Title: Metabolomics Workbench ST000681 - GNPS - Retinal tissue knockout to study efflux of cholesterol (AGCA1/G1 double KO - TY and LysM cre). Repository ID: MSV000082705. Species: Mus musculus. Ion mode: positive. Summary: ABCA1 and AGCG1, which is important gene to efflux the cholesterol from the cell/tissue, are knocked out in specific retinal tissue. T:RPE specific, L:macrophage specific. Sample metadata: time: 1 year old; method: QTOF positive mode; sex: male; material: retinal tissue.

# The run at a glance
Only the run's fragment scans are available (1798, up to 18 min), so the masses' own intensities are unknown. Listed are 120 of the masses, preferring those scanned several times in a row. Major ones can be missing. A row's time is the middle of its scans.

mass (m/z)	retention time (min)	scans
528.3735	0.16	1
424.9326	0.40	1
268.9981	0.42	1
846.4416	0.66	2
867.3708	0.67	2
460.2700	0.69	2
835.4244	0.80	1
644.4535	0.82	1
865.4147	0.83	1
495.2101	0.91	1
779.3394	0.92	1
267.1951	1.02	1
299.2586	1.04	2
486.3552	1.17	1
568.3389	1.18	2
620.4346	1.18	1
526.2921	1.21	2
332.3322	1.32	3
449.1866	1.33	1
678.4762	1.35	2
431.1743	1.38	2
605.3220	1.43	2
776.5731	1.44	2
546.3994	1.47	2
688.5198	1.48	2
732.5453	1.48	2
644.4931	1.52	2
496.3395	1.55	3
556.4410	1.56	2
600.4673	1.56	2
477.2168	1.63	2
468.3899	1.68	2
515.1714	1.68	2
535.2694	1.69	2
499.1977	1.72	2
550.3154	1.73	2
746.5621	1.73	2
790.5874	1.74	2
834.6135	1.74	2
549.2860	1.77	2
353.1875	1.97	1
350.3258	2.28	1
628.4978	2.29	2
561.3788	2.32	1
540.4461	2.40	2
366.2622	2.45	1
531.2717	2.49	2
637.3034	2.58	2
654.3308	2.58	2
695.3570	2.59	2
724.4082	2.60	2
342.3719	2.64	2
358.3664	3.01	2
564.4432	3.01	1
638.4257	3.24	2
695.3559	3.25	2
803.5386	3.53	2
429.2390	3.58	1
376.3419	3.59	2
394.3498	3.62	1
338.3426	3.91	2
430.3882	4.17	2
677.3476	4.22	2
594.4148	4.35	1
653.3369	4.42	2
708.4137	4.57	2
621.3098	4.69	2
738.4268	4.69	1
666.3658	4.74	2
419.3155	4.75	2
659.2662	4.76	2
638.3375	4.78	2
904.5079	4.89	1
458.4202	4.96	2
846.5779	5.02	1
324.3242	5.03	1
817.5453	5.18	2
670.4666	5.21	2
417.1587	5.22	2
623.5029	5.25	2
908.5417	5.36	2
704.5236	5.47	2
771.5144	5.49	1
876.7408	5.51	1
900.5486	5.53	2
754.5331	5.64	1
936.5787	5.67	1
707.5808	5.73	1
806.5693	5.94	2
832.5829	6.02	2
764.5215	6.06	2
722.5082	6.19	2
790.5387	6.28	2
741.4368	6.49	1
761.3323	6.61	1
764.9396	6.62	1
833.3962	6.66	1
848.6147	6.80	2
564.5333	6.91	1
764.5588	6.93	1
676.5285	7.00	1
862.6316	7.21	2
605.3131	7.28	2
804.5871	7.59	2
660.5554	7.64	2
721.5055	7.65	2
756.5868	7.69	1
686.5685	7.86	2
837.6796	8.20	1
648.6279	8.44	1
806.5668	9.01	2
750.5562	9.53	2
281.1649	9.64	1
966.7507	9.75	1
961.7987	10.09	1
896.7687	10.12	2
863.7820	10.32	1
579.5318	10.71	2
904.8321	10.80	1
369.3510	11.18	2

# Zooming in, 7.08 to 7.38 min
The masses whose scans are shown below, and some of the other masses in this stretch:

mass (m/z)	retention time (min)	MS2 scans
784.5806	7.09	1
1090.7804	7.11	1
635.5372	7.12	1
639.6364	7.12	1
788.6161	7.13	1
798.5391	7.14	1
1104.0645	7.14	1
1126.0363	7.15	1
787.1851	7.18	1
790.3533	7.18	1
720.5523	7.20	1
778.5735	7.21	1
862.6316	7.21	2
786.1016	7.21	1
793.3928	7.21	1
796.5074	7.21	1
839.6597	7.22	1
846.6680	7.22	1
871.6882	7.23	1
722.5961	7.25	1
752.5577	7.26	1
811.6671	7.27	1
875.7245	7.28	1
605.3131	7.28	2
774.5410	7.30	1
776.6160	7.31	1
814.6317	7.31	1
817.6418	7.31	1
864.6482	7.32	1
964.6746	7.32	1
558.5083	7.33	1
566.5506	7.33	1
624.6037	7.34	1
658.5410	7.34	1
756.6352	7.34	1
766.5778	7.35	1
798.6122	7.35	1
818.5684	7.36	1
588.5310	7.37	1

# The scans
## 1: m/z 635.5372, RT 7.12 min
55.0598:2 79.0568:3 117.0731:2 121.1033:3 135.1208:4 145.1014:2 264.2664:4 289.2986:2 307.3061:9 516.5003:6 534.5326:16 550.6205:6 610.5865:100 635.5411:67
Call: Likely inorganic or metal-containing ion. (p = 0.80)

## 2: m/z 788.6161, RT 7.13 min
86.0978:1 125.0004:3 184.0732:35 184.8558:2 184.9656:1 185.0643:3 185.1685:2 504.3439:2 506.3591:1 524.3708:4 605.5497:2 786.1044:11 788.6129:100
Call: Lipid: PC 36:1 (C44H86NO8P, [M+H]+).
Peak formulas, by exact mass:
788.6129: precursor
605.5497: C39H73O4+
524.3708: C26H55NO7P+
504.3439: C26H51NO6P+
184.0732: C5H15NO4P+
125.0004: C2H6O4P+

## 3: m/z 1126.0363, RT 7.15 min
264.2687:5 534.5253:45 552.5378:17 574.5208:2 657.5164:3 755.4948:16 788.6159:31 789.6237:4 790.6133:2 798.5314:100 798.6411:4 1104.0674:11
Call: Tentative composition C70H138N2NaO6+. Another ion of the same compound would help confirm this. Some main peaks are unassigned, so the spectrum may be mixed.

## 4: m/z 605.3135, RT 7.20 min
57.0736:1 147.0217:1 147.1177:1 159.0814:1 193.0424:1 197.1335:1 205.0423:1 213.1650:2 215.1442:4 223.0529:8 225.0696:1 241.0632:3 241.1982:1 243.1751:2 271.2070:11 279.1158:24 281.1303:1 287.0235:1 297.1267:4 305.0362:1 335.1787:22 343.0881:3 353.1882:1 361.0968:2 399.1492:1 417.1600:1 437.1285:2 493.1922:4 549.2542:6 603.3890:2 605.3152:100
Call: Level 3: C33H50O6P2 | [M+H]+ | Bis (2,4-di-tert-butylphenyl) pentaerythritol diphosphite or isomer | CC(C)(C)c1ccc(OP2OCC3(CO2)COP(Oc2ccc(C(C)(C)C)cc2C(C)(C)C)OC3)c(C(C)(C)C)c1.
Peak formulas, by exact mass:
605.3152: precursor
335.1787: C19H28O3P+
271.2070: C19H27O+
243.1751: C17H23O+
223.0529: C11H12O3P+
215.1442: C15H19O+
213.1650: C16H21+
159.0814: C11H11O+

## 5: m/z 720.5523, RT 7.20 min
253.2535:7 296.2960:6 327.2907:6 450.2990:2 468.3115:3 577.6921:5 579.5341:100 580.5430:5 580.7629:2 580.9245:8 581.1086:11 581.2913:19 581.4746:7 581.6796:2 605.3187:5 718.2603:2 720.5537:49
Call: Level 3: PE 34:0 | C39H78NO8P | [M+H]+. Sum composition; the individual chains are not resolved.
Peak formulas, by exact mass:
720.5537: precursor
579.5341: C37H71O4+
327.2907: C20H39O3+
296.2960: C19H38NO+
253.2535: C17H33O+

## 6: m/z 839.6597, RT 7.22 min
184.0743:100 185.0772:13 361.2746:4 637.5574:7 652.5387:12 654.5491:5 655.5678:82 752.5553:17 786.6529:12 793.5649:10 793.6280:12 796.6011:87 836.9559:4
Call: Tentatively the lipid PC O-40:5 (C48H88NO7P, [M+NH4]+). (p = 0.51).
Peak formulas, by exact mass:
793.6280: C46H86N2O6P+ (loss of C2H6O)
752.5553: C43H79NO7P+ (loss of C5H13N)
654.5491: C35H77NO7P+
184.0743: C5H15NO4P+

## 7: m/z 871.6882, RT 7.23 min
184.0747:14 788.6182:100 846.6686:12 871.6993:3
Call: Tentative composition C49H96N2O8P+.
Peak formulas, by exact mass:
871.6993: precursor
788.6182: C44H87NO8P+ (loss of C5H9N)

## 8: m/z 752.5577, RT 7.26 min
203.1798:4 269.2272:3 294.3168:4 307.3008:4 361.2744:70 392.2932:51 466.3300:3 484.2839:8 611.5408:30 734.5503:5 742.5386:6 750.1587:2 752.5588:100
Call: Ion formula C43H79NO7P+; adduct and structure open. (p = 0.99).
Peak formulas, by exact mass:
752.5588: precursor
734.5503: C43H77NO6P+ (loss of H2O)
611.5408: C41H71O3+
484.2839: C25H43NO6P+
361.2744: C23H37O3+
307.3008: C21H39O+
294.3168: C20H40N+
269.2272: C20H29+
203.1798: C15H23+

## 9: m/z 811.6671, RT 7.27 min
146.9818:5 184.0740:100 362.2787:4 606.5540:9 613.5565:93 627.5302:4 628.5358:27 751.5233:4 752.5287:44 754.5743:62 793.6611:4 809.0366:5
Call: Ion C47H92N2O6P+, likely [M+H]+ of C47H91N2O6P; structure open. (p = 1.00). Class: Sphingolipids.
Peak formulas, by exact mass:
184.0740: C5H15NO4P+

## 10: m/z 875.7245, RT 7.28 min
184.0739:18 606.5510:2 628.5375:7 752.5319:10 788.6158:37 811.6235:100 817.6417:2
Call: Tentative composition C49H100N2O8P+. This scan alone may not settle the call. Some main peaks are unassigned, so the spectrum may be mixed.

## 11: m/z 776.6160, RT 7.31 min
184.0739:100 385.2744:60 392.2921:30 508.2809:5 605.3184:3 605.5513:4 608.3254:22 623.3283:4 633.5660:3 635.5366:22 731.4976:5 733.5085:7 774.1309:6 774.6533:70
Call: phosphatidylcholine; PC 35:0; C43H86NO8P; [M+H]+.
Peak formulas, by exact mass:
635.5366: C36H76O6P+
605.5513: C39H73O4+
392.2921: C20H43NO4P+
184.0739: C5H15NO4P+

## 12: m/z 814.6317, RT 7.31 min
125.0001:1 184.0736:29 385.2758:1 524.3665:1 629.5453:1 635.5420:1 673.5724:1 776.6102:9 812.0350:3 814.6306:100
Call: [M+H]+ of PC 38:2, C46H88NO8P (rule-based lipid annotation).
Peak formulas, by exact mass:
814.6306: precursor
673.5724: C43H78O3P+
385.2758: C25H37O3+
184.0736: C5H15NO4P+

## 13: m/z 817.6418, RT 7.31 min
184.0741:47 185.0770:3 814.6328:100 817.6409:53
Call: Tentative composition C45H90N2O8P+. Some main peaks are unassigned, so the spectrum may be mixed.

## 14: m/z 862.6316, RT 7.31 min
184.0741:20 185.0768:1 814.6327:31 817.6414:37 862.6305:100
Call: phosphatidylcholine; PC 42:6; C50H88NO8P; [M+H]+.
Peak formulas, by exact mass:
862.6305: precursor
184.0741: C5H15NO4P+

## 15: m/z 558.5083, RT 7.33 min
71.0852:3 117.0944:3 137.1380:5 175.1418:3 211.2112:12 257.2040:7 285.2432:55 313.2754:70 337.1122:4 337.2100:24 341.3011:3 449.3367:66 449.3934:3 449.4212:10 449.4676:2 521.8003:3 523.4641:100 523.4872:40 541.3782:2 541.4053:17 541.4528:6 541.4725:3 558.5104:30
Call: Ion C33H68NO5+, likely [M+NH4]+ of C33H64O5; structure open.

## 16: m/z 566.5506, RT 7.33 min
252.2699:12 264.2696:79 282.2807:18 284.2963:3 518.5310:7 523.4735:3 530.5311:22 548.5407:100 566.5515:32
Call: ceramide; Cer 18:1;O2/18:0; C36H71NO3; [M+H]+.
Peak formulas, by exact mass:
566.5515: precursor
548.5407: C36H70NO2+ (loss of H2O)
530.5311: C36H68NO+ (loss of 2 H2O)
518.5310: C35H68NO+ (loss of CH4O2)
282.2807: C18H36NO+
264.2696: C18H34N+
252.2699: C17H34N+

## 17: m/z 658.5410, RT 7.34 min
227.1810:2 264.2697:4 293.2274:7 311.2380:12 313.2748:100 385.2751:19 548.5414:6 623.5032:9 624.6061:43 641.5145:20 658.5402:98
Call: [M+NH4]+ of DG 16:0_22:6, C41H68O5 (rule-based lipid annotation).
Peak formulas, by exact mass:
658.5402: precursor
641.5145: C41H69O5+ (loss of NH3)
623.5032: C41H67O4+ (loss of H2O + NH3)
385.2751: C25H37O3+
313.2748: C19H37O3+
311.2380: C22H31O+
293.2274: C22H29+

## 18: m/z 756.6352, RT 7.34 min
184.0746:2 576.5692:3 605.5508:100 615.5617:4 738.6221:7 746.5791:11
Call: Ion formula C44H86NO8+; adduct and structure open. (p = 0.94).
Peak formulas, by exact mass:
738.6221: C44H84NO7+ (loss of H2O)
605.5508: C39H73O4+

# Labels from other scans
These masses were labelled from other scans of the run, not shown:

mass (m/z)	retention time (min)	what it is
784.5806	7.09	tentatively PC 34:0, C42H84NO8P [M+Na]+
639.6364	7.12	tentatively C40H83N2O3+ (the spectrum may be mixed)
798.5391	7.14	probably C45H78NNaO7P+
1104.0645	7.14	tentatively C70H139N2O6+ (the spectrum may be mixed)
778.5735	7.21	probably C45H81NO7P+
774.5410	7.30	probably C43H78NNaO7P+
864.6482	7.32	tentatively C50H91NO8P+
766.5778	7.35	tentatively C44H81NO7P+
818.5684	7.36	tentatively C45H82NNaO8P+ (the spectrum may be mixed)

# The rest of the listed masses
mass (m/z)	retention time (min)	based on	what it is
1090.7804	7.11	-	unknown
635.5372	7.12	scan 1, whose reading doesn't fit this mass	unknown
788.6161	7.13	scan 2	PC 36:1, C44H86NO8P [M+H]+
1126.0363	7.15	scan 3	tentatively C70H138N2NaO6+ (the spectrum may be mixed)
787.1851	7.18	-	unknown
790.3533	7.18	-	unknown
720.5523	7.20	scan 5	PE 34:0, C39H78NO8P [M+H]+
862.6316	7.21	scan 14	PC 42:6, C50H88NO8P [M+H]+
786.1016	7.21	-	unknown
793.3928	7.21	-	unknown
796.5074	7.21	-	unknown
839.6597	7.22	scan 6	tentatively PC O-40:5, C48H88NO7P [M+NH4]+
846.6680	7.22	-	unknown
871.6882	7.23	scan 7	tentatively C49H96N2O8P+
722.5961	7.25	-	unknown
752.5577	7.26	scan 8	C43H79NO7P+
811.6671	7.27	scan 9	probably C47H91N2O6P [M+H]+
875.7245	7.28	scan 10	tentatively C49H100N2O8P+ (the spectrum may be mixed)
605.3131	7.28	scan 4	tentatively Bis (2,4-di-tert-butylphenyl) pentaerythritol diphosphite or an isomer, C33H50O6P2 [M+H]+, usually a lab contaminant
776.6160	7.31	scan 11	PC 35:0, C43H86NO8P [M+H]+
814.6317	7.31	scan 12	PC 38:2, C46H88NO8P [M+H]+
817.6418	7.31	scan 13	tentatively C45H90N2O8P+ (the spectrum may be mixed)
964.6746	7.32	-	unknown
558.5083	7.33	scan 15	probably C33H64O5 [M+NH4]+
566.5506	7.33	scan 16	Cer 18:1;O2/18:0, C36H71NO3 [M+H]+
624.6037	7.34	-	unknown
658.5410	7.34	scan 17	DG 16:0_22:6, C41H68O5 [M+NH4]+
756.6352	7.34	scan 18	C44H86NO8+
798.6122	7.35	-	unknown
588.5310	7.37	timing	probably [M+Na]+ of the molecule that gives 566.5506 (Cer 18:1;O2/18:0)

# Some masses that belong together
- At 7.33 min, 2 masses probably come from one molecule, Cer 18:1;O2/18:0 (C36H71NO3): 566.5506 [M+H]+ and 588.5310 [M+Na]+.